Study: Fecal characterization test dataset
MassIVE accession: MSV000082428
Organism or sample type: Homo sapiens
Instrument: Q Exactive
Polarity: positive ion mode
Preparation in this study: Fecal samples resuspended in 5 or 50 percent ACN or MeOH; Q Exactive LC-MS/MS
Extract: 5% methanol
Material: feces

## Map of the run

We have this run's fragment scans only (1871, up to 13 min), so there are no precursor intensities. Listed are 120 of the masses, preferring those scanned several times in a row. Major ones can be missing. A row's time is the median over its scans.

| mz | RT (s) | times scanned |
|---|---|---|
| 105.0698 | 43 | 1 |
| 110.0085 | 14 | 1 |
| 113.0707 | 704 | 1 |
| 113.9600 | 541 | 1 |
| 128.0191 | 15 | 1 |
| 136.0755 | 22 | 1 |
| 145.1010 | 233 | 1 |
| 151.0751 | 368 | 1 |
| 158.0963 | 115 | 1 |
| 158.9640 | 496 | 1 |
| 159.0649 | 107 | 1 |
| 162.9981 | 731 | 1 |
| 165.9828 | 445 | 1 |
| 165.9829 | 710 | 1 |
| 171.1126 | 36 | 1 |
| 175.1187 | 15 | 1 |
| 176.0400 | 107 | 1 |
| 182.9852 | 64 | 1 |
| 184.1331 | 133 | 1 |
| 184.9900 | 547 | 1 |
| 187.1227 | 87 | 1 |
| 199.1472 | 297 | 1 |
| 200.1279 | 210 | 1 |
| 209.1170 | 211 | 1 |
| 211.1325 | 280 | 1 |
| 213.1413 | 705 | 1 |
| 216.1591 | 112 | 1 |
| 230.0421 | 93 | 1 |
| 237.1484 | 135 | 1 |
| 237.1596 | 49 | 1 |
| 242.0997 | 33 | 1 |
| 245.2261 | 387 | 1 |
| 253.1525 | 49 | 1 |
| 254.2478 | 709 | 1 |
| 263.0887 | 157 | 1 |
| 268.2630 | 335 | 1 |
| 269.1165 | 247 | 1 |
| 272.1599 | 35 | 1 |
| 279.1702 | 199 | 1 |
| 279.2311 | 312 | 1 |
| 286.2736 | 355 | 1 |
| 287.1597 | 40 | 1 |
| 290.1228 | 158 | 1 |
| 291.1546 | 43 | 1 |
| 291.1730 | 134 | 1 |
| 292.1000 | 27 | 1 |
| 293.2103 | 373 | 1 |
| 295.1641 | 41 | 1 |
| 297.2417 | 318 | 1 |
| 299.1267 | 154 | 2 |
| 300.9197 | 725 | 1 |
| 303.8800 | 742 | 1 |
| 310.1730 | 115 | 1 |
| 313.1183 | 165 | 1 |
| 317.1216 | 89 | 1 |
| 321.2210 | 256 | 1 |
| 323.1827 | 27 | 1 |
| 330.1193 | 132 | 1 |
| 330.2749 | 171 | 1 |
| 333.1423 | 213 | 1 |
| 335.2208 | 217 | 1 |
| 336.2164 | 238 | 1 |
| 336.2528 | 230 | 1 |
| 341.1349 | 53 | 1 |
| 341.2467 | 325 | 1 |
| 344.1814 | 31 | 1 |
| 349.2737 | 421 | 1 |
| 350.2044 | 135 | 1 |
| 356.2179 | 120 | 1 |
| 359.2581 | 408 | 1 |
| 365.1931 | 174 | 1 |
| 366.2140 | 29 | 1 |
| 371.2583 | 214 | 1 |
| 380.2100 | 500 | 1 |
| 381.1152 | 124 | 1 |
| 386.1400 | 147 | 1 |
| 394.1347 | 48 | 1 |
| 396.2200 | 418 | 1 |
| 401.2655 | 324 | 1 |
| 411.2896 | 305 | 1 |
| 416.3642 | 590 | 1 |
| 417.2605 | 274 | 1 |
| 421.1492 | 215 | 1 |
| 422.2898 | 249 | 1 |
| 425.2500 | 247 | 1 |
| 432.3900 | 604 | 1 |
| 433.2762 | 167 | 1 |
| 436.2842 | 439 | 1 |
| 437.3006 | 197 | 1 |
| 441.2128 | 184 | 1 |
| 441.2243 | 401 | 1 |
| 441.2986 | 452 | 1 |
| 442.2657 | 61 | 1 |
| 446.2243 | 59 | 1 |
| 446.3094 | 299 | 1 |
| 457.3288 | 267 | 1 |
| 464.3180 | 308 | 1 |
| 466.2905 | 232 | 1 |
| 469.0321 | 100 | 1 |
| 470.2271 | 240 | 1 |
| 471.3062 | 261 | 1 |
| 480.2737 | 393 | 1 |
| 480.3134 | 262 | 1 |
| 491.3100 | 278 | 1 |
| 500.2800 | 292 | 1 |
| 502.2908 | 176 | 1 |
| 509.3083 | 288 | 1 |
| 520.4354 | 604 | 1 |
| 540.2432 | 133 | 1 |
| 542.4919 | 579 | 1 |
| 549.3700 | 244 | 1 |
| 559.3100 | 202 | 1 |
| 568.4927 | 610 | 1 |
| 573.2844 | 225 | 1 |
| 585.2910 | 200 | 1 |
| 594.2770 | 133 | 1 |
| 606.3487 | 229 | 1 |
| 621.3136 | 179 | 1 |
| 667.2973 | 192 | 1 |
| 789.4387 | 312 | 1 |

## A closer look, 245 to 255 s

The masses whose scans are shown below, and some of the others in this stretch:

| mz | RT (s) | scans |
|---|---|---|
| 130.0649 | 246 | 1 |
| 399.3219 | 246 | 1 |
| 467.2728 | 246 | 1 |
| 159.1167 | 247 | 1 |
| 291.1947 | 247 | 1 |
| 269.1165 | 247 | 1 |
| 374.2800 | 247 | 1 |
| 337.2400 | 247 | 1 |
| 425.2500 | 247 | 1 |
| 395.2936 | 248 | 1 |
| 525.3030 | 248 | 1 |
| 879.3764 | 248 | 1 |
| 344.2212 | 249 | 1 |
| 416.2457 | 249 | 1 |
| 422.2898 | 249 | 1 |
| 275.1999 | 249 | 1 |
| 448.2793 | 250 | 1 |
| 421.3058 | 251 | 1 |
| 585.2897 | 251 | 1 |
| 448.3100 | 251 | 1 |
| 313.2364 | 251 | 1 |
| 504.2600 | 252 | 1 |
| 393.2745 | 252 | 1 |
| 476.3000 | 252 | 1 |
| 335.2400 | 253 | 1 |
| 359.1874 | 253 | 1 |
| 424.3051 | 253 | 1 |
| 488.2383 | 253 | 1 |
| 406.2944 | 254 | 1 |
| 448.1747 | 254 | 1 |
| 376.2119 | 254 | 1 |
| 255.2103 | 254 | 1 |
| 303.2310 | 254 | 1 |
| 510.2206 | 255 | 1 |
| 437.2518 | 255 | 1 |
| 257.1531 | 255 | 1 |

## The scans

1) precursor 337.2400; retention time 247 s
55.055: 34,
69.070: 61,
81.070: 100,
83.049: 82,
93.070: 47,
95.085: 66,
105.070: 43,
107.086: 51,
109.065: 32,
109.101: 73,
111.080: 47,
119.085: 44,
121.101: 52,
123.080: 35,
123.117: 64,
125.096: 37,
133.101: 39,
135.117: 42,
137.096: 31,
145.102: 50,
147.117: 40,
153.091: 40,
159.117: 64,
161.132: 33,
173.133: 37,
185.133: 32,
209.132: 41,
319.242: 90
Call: Fragments with one fitting formula: 173.133 C13H17+, 161.132 C12H17+, 159.117 C12H15+, 147.117 C11H15+, 145.102 C11H13+, 137.096 C9H13O+, 135.117 C10H15+, 133.101 C10H13+, 125.096 C8H13O+, 123.117 C9H15+, 123.080 C8H11O+, 121.101 C9H13+, 119.085 C9H11+, 111.080 C7H11O+, 109.101 C8H13+, 109.065 C7H9O+, 107.086 C8H11+, 105.070 C8H9+, 95.085 C7H11+, 93.070 C7H9+, 83.049 C5H7O+, 81.070 C6H9+, 69.070 C5H9+, 55.055 C4H7+.

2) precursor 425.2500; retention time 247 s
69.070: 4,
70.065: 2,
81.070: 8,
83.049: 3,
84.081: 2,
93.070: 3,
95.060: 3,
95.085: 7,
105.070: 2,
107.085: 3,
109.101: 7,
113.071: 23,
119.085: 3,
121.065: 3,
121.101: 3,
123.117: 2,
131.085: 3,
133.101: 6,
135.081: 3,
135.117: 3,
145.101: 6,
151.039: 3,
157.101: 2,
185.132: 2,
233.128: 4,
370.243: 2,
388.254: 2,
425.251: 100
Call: Fragments with one fitting formula: 157.101 C12H13+, 145.101 C11H13+, 135.117 C10H15+, 135.081 C9H11O+, 133.101 C10H13+, 131.085 C10H11+, 123.117 C9H15+, 121.101 C9H13+, 121.065 C8H9O+, 119.085 C9H11+, 113.071 C5H9N2O+, 109.101 C8H13+, 107.085 C8H11+, 105.070 C8H9+, 95.085 C7H11+, 95.060 C5H7N2+, 93.070 C7H9+, 84.081 C5H10N+, 83.049 C5H7O+, 81.070 C6H9+, 70.065 C4H8N+, 69.070 C5H9+. Candidate ion formulas, none certain: C19H33N6O5+ 0.20.

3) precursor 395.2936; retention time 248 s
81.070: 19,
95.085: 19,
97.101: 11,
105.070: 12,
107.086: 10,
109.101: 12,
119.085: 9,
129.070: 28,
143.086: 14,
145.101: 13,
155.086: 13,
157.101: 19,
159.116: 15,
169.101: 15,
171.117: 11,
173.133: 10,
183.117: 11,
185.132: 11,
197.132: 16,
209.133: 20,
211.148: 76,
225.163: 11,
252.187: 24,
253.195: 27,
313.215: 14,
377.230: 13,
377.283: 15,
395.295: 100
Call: Ion formula C27H39O2+; adduct and structure open. Confidence 0.99. Likely class: Steroids and steroid derivatives.
Peak formulas, by exact mass: 395.295 = C27H39O2+ precursor; 377.283 = C27H37O+ (loss of H2O); 313.215 = C21H29O2+ (loss of C6H10); 253.195 = C19H25+; 252.187 = C19H24+•; 225.163 = C17H21+; 211.148 = C16H19+; 209.133 = C16H17+; 197.132 = C15H17+; 185.132 = C14H17+; 183.117 = C14H15+; 173.133 = C13H17+; 171.117 = C13H15+; 169.101 = C13H13+; 159.116 = C12H15+; 157.101 = C12H13+; 155.086 = C12H11+; 145.101 = C11H13+; 143.086 = C11H11+; 129.070 = C10H9+; 119.085 = C9H11+; 109.101 = C8H13+; 107.086 = C8H11+; 105.070 = C8H9+; 97.101 = C7H13+; 95.085 = C7H11+; 81.070 = C6H9+

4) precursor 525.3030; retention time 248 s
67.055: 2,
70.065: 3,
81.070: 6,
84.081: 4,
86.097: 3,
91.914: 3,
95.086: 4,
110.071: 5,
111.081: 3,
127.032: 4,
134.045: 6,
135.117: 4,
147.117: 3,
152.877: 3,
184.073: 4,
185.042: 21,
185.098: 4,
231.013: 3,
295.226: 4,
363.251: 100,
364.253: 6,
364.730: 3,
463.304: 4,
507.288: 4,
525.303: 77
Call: Neutral losses: C6H10O5 to 363.251. Fragments with one fitting formula: 81.070 C6H9+.

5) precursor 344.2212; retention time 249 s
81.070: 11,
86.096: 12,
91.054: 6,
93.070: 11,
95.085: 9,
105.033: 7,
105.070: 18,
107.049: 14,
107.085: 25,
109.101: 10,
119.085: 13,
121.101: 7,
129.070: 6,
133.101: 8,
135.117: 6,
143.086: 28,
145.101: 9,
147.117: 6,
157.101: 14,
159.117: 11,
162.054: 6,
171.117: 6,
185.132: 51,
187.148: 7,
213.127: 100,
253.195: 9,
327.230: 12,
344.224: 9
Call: Ion formula C21H30NO3+; adduct and structure open. Confidence 0.98.
Peak formulas, by exact mass: 344.224 = C21H30NO3+ precursor; 253.195 = C19H25+ (loss of C2H5NO3); 213.127 = C15H17O+; 187.148 = C14H19+; 185.132 = C14H17+; 171.117 = C13H15+; 162.054 = C9H8NO2+; 159.117 = C12H15+; 157.101 = C12H13+; 147.117 = C11H15+; 145.101 = C11H13+; 143.086 = C11H11+; 135.117 = C10H15+; 133.101 = C10H13+; 129.070 = C10H9+; 121.101 = C9H13+; 119.085 = C9H11+; 109.101 = C8H13+; 107.085 = C8H11+; 107.049 = C7H7O+; 105.070 = C8H9+; 105.033 = C7H5O+; 95.085 = C7H11+; 93.070 = C7H9+; 91.054 = C7H7+; 86.096 = C5H12N+; 81.070 = C6H9+

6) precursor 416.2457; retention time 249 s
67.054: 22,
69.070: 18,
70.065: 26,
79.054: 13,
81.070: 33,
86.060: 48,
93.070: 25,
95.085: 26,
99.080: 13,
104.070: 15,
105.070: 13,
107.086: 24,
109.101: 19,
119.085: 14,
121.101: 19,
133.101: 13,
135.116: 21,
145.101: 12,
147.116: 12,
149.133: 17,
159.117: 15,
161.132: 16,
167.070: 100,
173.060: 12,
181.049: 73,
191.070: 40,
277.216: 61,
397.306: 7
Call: Ion C21H38NO5S+; neutral C21H37NO5S, RDBE 4; structure open.
Peak formulas, by exact mass: 277.216 = C18H29O2+; 191.070 = C11H11O3+; 181.049 = C9H9O4+; 173.060 = C11H9O2+; 167.070 = C9H11O3+; 161.132 = C12H17+; 159.117 = C12H15+; 149.133 = C11H17+; 147.116 = C11H15+; 145.101 = C11H13+; 135.116 = C10H15+; 133.101 = C10H13+; 121.101 = C9H13+; 119.085 = C9H11+; 109.101 = C8H13+; 107.086 = C8H11+; 105.070 = C8H9+; 104.070 = C4H10NO2+; 99.080 = C6H11O+; 95.085 = C7H11+; 93.070 = C7H9+; 86.060 = C4H8NO+; 81.070 = C6H9+; 79.054 = C6H7+; 70.065 = C4H8N+; 69.070 = C5H9+; 67.054 = C5H7+

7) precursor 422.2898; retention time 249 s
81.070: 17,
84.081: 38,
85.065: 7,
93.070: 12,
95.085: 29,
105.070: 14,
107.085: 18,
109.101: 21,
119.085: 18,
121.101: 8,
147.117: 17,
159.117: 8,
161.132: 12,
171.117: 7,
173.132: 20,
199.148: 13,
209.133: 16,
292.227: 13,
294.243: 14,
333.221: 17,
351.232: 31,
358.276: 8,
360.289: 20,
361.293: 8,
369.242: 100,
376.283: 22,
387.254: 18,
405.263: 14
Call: Ion formula C24H40NO5+; adduct and structure open. Confidence 1.00.
Peak formulas, by exact mass: 405.263 = C24H37O5+ (loss of NH3); 387.254 = C24H35O4+ (loss of H2O + NH3); 376.283 = C23H38NO3+ (loss of CH2O2); 369.242 = C24H33O3+ (loss of 2 H2O + NH3); 360.289 = C23H38NO2+ (loss of CH2O3); 351.232 = C24H31O2+; 333.221 = C24H29O+; 294.243 = C18H32NO2+; 292.227 = C18H30NO2+; 209.133 = C16H17+; 199.148 = C15H19+; 173.132 = C13H17+; 171.117 = C13H15+; 161.132 = C12H17+; 159.117 = C12H15+; 147.117 = C11H15+; 121.101 = C9H13+; 119.085 = C9H11+; 109.101 = C8H13+; 107.085 = C8H11+; 105.070 = C8H9+; 95.085 = C7H11+; 93.070 = C7H9+; 85.065 = C5H9O+; 81.070 = C6H9+

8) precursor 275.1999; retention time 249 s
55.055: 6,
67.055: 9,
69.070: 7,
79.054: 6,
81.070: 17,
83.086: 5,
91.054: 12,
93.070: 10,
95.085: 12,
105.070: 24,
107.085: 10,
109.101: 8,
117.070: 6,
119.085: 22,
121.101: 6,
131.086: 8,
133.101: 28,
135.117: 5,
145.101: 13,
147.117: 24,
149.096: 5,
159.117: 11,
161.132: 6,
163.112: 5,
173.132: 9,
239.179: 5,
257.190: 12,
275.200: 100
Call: Ion formula C18H27O2+; adduct and structure open. Confidence 1.00. Likely class: Fatty Acyls.
Peak formulas, by exact mass: 275.200 = C18H27O2+ precursor; 257.190 = C18H25O+ (loss of H2O); 239.179 = C18H23+ (loss of 2 H2O); 173.132 = C13H17+; 163.112 = C11H15O+; 161.132 = C12H17+; 159.117 = C12H15+; 149.096 = C10H13O+; 147.117 = C11H15+; 145.101 = C11H13+; 135.117 = C10H15+; 133.101 = C10H13+; 131.086 = C10H11+; 121.101 = C9H13+; 119.085 = C9H11+; 117.070 = C9H9+; 109.101 = C8H13+; 107.085 = C8H11+; 105.070 = C8H9+; 95.085 = C7H11+; 93.070 = C7H9+; 91.054 = C7H7+; 83.086 = C6H11+; 81.070 = C6H9+; 79.054 = C6H7+; 69.070 = C5H9+; 67.055 = C5H7+; 55.055 = C4H7+

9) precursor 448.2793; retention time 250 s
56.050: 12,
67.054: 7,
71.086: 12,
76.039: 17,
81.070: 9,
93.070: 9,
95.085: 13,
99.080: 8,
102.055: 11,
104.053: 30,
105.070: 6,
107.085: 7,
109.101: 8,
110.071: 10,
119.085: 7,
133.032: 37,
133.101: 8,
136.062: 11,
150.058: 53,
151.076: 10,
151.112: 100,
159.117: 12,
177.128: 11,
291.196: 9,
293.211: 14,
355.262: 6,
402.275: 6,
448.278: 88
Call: Fragments with one fitting formula: 159.117 C12H15+, 151.112 C10H15O+, 151.076 C9H11O2+, 136.062 C5H6N5+, 133.101 C10H13+, 119.085 C9H11+, 110.071 C5H8N3+, 109.101 C8H13+, 107.085 C8H11+, 105.070 C8H9+, 102.055 C4H8NO2+, 95.085 C7H11+, 93.070 C7H9+, 81.070 C6H9+, 76.039 C2H6NO2+, 71.086 C5H11+, 67.054 C5H7+, 56.050 C3H6N+.

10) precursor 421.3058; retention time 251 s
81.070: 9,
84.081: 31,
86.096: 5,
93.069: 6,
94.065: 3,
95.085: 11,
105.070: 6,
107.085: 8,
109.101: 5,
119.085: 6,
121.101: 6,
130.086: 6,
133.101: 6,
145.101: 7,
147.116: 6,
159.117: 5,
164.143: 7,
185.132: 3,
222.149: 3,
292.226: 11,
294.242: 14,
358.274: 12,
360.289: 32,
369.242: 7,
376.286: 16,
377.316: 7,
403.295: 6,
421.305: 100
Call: Ion C24H41N2O4+, likely [M+H]+ of C24H40N2O4; structure open. Confidence 0.70.
Peak formulas, by exact mass: 421.305 = C24H41N2O4+ precursor; 403.295 = C24H39N2O3+ (loss of H2O); 377.316 = C23H41N2O2+ (loss of CO2); 376.286 = C23H38NO3+ (loss of CH3NO); 360.289 = C23H38NO2+ (loss of CH3NO2); 358.274 = C23H36NO2+ (loss of CH5NO2); 294.242 = C18H32NO2+; 292.226 = C18H30NO2+; 222.149 = C13H20NO2+; 185.132 = C14H17+; 164.143 = C11H18N+; 159.117 = C12H15+; 147.116 = C11H15+; 145.101 = C11H13+; 133.101 = C10H13+; 130.086 = C6H12NO2+; 121.101 = C9H13+; 119.085 = C9H11+; 109.101 = C8H13+; 107.085 = C8H11+; 105.070 = C8H9+; 95.085 = C7H11+; 94.065 = C6H8N+; 93.069 = C7H9+; 86.096 = C5H12N+; 84.081 = C5H10N+; 81.070 = C6H9+

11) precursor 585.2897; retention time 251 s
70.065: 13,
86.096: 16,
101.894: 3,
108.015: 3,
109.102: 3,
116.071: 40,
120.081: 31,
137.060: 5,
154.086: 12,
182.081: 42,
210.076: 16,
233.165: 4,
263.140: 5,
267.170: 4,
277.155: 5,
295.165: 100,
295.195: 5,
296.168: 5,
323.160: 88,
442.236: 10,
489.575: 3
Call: Ion C30H41N4O8+, likely [M+H]+ of C30H40N4O8; structure open. Confidence 0.77.
Peak formulas, by exact mass: 442.236 = C29H32NO3+; 323.160 = C16H23N2O5+; 295.165 = C15H23N2O4+; 277.155 = C15H21N2O3+; 263.140 = C14H19N2O3+; 233.165 = C14H21N2O+; 210.076 = C10H12NO4+; 182.081 = C9H12NO3+; 154.086 = C8H12NO2+; 137.060 = C8H9O2+; 120.081 = C8H10N+; 116.071 = C5H10NO2+; 86.096 = C5H12N+; 70.065 = C4H8N+

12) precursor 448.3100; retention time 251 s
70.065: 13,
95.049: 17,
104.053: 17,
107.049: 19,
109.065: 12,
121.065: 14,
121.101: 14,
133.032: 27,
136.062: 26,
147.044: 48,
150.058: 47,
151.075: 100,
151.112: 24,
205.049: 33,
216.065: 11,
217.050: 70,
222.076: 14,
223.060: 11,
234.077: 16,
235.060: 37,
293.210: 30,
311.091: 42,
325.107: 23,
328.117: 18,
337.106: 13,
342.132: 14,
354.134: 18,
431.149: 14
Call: Fragments with one fitting formula: 151.112 C10H15O+, 136.062 C5H6N5+, 121.101 C9H13+, 121.065 C8H9O+, 109.065 C7H9O+, 107.049 C7H7O+, 95.049 C6H7O+, 70.065 C4H8N+. Possible markers: 136.062 (protonated adenine).

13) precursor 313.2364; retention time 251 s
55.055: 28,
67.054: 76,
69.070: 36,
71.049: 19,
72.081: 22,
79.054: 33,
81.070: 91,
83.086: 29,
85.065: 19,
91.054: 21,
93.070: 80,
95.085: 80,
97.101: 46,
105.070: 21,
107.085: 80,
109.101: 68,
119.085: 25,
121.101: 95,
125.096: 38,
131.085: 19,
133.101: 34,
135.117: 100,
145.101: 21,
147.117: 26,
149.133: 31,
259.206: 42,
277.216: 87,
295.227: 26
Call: A weak lead: FA 18:1;O3, C18H34O5, [M+H-H2O]+. Confidence 0.50.
Peak formulas, by exact mass: 295.227 = C18H31O3+ (loss of H2O); 277.216 = C18H29O2+ (loss of 2 H2O); 259.206 = C18H27O+ (loss of 3 H2O); 149.133 = C11H17+; 147.117 = C11H15+; 145.101 = C11H13+; 135.117 = C10H15+; 133.101 = C10H13+; 131.085 = C10H11+; 125.096 = C8H13O+; 121.101 = C9H13+; 119.085 = C9H11+; 109.101 = C8H13+; 107.085 = C8H11+; 105.070 = C8H9+; 97.101 = C7H13+; 95.085 = C7H11+; 93.070 = C7H9+; 91.054 = C7H7+; 85.065 = C5H9O+; 83.086 = C6H11+; 81.070 = C6H9+; 79.054 = C6H7+; 71.049 = C4H7O+; 69.070 = C5H9+; 67.054 = C5H7+; 55.055 = C4H7+

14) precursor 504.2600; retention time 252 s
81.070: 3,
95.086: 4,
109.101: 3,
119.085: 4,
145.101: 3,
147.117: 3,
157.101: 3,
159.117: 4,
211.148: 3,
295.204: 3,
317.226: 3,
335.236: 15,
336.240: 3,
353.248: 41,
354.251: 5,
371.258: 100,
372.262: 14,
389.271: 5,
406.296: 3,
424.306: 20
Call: Best ion formula, uncertain: C24H42NO8S+.

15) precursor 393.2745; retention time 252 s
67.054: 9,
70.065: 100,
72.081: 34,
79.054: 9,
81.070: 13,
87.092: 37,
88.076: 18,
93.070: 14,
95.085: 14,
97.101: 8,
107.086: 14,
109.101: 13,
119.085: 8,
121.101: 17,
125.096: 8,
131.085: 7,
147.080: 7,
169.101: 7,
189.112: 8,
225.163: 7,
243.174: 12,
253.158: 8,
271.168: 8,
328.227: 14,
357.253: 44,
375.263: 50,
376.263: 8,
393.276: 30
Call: Ion C22H37N2O4+, likely [M+H]+ of C22H36N2O4; structure open. Confidence 0.82.
Peak formulas, by exact mass: 393.276 = C22H37N2O4+ precursor; 375.263 = C22H35N2O3+ (loss of H2O); 357.253 = C22H33N2O2+ (loss of 2 H2O); 328.227 = C21H30NO2+; 243.174 = C17H23O+; 189.112 = C9H17O4+; 169.101 = C13H13+; 147.080 = C10H11O+; 131.085 = C10H11+; 125.096 = C8H13O+; 121.101 = C9H13+; 119.085 = C9H11+; 109.101 = C8H13+; 107.086 = C8H11+; 97.101 = C7H13+; 95.085 = C7H11+; 93.070 = C7H9+; 88.076 = C4H10NO+; 87.092 = C4H11N2+; 81.070 = C6H9+; 79.054 = C6H7+; 72.081 = C4H10N+; 70.065 = C4H8N+; 67.054 = C5H7+

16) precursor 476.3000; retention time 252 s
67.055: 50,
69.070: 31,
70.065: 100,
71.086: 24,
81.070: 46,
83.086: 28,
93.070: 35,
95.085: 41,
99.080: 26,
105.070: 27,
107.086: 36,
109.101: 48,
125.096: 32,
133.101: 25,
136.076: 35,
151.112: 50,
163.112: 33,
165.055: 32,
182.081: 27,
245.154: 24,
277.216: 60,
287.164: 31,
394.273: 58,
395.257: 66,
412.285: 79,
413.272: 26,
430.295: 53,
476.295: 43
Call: Ion formula C27H42NO6+; adduct and structure open. Confidence 0.97. Likely class: Carboxylic acids and derivatives.
Peak formulas, by exact mass: 476.295 = C27H42NO6+ precursor; 430.295 = C26H40NO4+ (loss of CH2O2); 412.285 = C26H38NO3+ (loss of CH2O2 + H2O); 395.257 = C26H35O3+; 394.273 = C26H36NO2+; 287.164 = C18H23O3+; 277.216 = C18H29O2+; 245.154 = C16H21O2+; 182.081 = C9H12NO3+; 165.055 = C9H9O3+; 163.112 = C11H15O+; 151.112 = C10H15O+; 136.076 = C8H10NO+; 133.101 = C10H13+; 125.096 = C8H13O+; 109.101 = C8H13+; 107.086 = C8H11+; 105.070 = C8H9+; 99.080 = C6H11O+; 95.085 = C7H11+; 93.070 = C7H9+; 83.086 = C6H11+; 81.070 = C6H9+; 71.086 = C5H11+; 70.065 = C4H8N+; 69.070 = C5H9+; 67.055 = C5H7+

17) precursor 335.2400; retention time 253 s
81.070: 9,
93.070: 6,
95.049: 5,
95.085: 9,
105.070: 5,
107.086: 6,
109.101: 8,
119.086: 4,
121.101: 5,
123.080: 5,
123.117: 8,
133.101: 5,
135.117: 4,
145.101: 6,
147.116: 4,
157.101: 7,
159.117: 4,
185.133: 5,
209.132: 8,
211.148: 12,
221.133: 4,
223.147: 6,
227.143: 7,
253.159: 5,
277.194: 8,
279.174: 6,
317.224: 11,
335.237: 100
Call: Fragments with one fitting formula: 159.117 C12H15+, 147.116 C11H15+, 145.101 C11H13+, 135.117 C10H15+, 133.101 C10H13+, 123.117 C9H15+, 123.080 C8H11O+, 121.101 C9H13+, 119.086 C9H11+, 109.101 C8H13+, 107.086 C8H11+, 105.070 C8H9+, 95.085 C7H11+, 95.049 C6H7O+, 93.070 C7H9+, 81.070 C6H9+.

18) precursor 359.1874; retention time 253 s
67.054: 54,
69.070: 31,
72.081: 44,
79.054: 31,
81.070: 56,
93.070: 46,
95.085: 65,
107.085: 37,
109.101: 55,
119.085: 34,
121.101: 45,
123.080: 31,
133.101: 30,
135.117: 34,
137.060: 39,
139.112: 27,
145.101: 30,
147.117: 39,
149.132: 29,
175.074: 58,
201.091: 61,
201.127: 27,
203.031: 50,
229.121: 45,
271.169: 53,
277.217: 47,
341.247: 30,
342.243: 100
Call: Fragments with one fitting formula: 149.132 C11H17+, 147.117 C11H15+, 145.101 C11H13+, 139.112 C9H15O+, 135.117 C10H15+, 133.101 C10H13+, 123.080 C8H11O+, 121.101 C9H13+, 119.085 C9H11+, 109.101 C8H13+, 107.085 C8H11+, 95.085 C7H11+, 93.070 C7H9+, 81.070 C6H9+, 79.054 C6H7+, 72.081 C4H10N+, 69.070 C5H9+, 67.054 C5H7+.

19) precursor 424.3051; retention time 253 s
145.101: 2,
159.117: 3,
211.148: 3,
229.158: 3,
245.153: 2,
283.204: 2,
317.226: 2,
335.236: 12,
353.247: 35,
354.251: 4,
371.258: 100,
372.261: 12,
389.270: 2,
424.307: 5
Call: Likely 3-Dehydrocholic acid, CC(CCC(=O)O)C1CCC2C3C(O)CC4CC(=O)CCC4(C)C3CC(O)C12C or a close isomer (C24H38O5, [M+NH4]+). Confidence 0.88. Likely class: Steroids and steroid derivatives.
Peak formulas, by exact mass: 424.307 = C24H42NO5+ precursor; 371.258 = C24H35O3+ (loss of 2 H2O + NH3); 353.247 = C24H33O2+; 335.236 = C24H31O+
Chance of each structure for C24H38O5 [M+NH4]+: 3-Dehydrocholic acid, CC(CCC(=O)O)C1CCC2C3C(O)CC4CC(=O)CCC4(C)C3CC(O)C12C (0.39); other (0.61)

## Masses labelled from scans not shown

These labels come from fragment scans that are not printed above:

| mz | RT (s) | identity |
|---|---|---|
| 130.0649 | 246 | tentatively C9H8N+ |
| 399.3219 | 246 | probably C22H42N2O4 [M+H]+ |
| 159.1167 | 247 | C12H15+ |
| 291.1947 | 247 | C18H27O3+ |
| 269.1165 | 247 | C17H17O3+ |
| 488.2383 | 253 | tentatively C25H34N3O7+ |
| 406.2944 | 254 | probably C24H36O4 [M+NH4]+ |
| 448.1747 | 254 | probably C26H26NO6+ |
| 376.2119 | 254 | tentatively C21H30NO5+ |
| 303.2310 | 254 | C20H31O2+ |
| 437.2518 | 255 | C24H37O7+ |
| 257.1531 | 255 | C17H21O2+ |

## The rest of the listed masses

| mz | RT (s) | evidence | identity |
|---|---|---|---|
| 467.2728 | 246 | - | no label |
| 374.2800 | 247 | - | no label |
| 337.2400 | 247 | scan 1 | no label |
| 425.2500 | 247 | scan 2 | no label |
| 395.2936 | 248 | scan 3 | C27H39O2+ |
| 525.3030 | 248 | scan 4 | no label |
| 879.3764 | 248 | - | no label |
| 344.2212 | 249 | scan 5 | C21H30NO3+ |
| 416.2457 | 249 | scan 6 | C21H38NO5S+ |
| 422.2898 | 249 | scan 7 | C24H40NO5+ |
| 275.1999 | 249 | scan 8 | C18H27O2+ |
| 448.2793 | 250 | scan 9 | no label |
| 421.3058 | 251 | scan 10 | probably C24H40N2O4 [M+H]+ |
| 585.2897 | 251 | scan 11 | probably C30H40N4O8 [M+H]+ |
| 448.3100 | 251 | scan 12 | no label |
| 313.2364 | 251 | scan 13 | tentatively FA 18:1;O3, C18H34O5 [M+H-H2O]+ |
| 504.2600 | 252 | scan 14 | tentatively C24H42NO8S+ |
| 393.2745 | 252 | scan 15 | probably C22H36N2O4 [M+H]+ |
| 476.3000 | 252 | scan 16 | C27H42NO6+ |
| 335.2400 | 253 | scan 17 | no label |
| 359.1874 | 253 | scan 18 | no label |
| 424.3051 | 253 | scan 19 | likely 3-Dehydrocholic acid or an isomer, C24H38O5 [M+NH4]+ |
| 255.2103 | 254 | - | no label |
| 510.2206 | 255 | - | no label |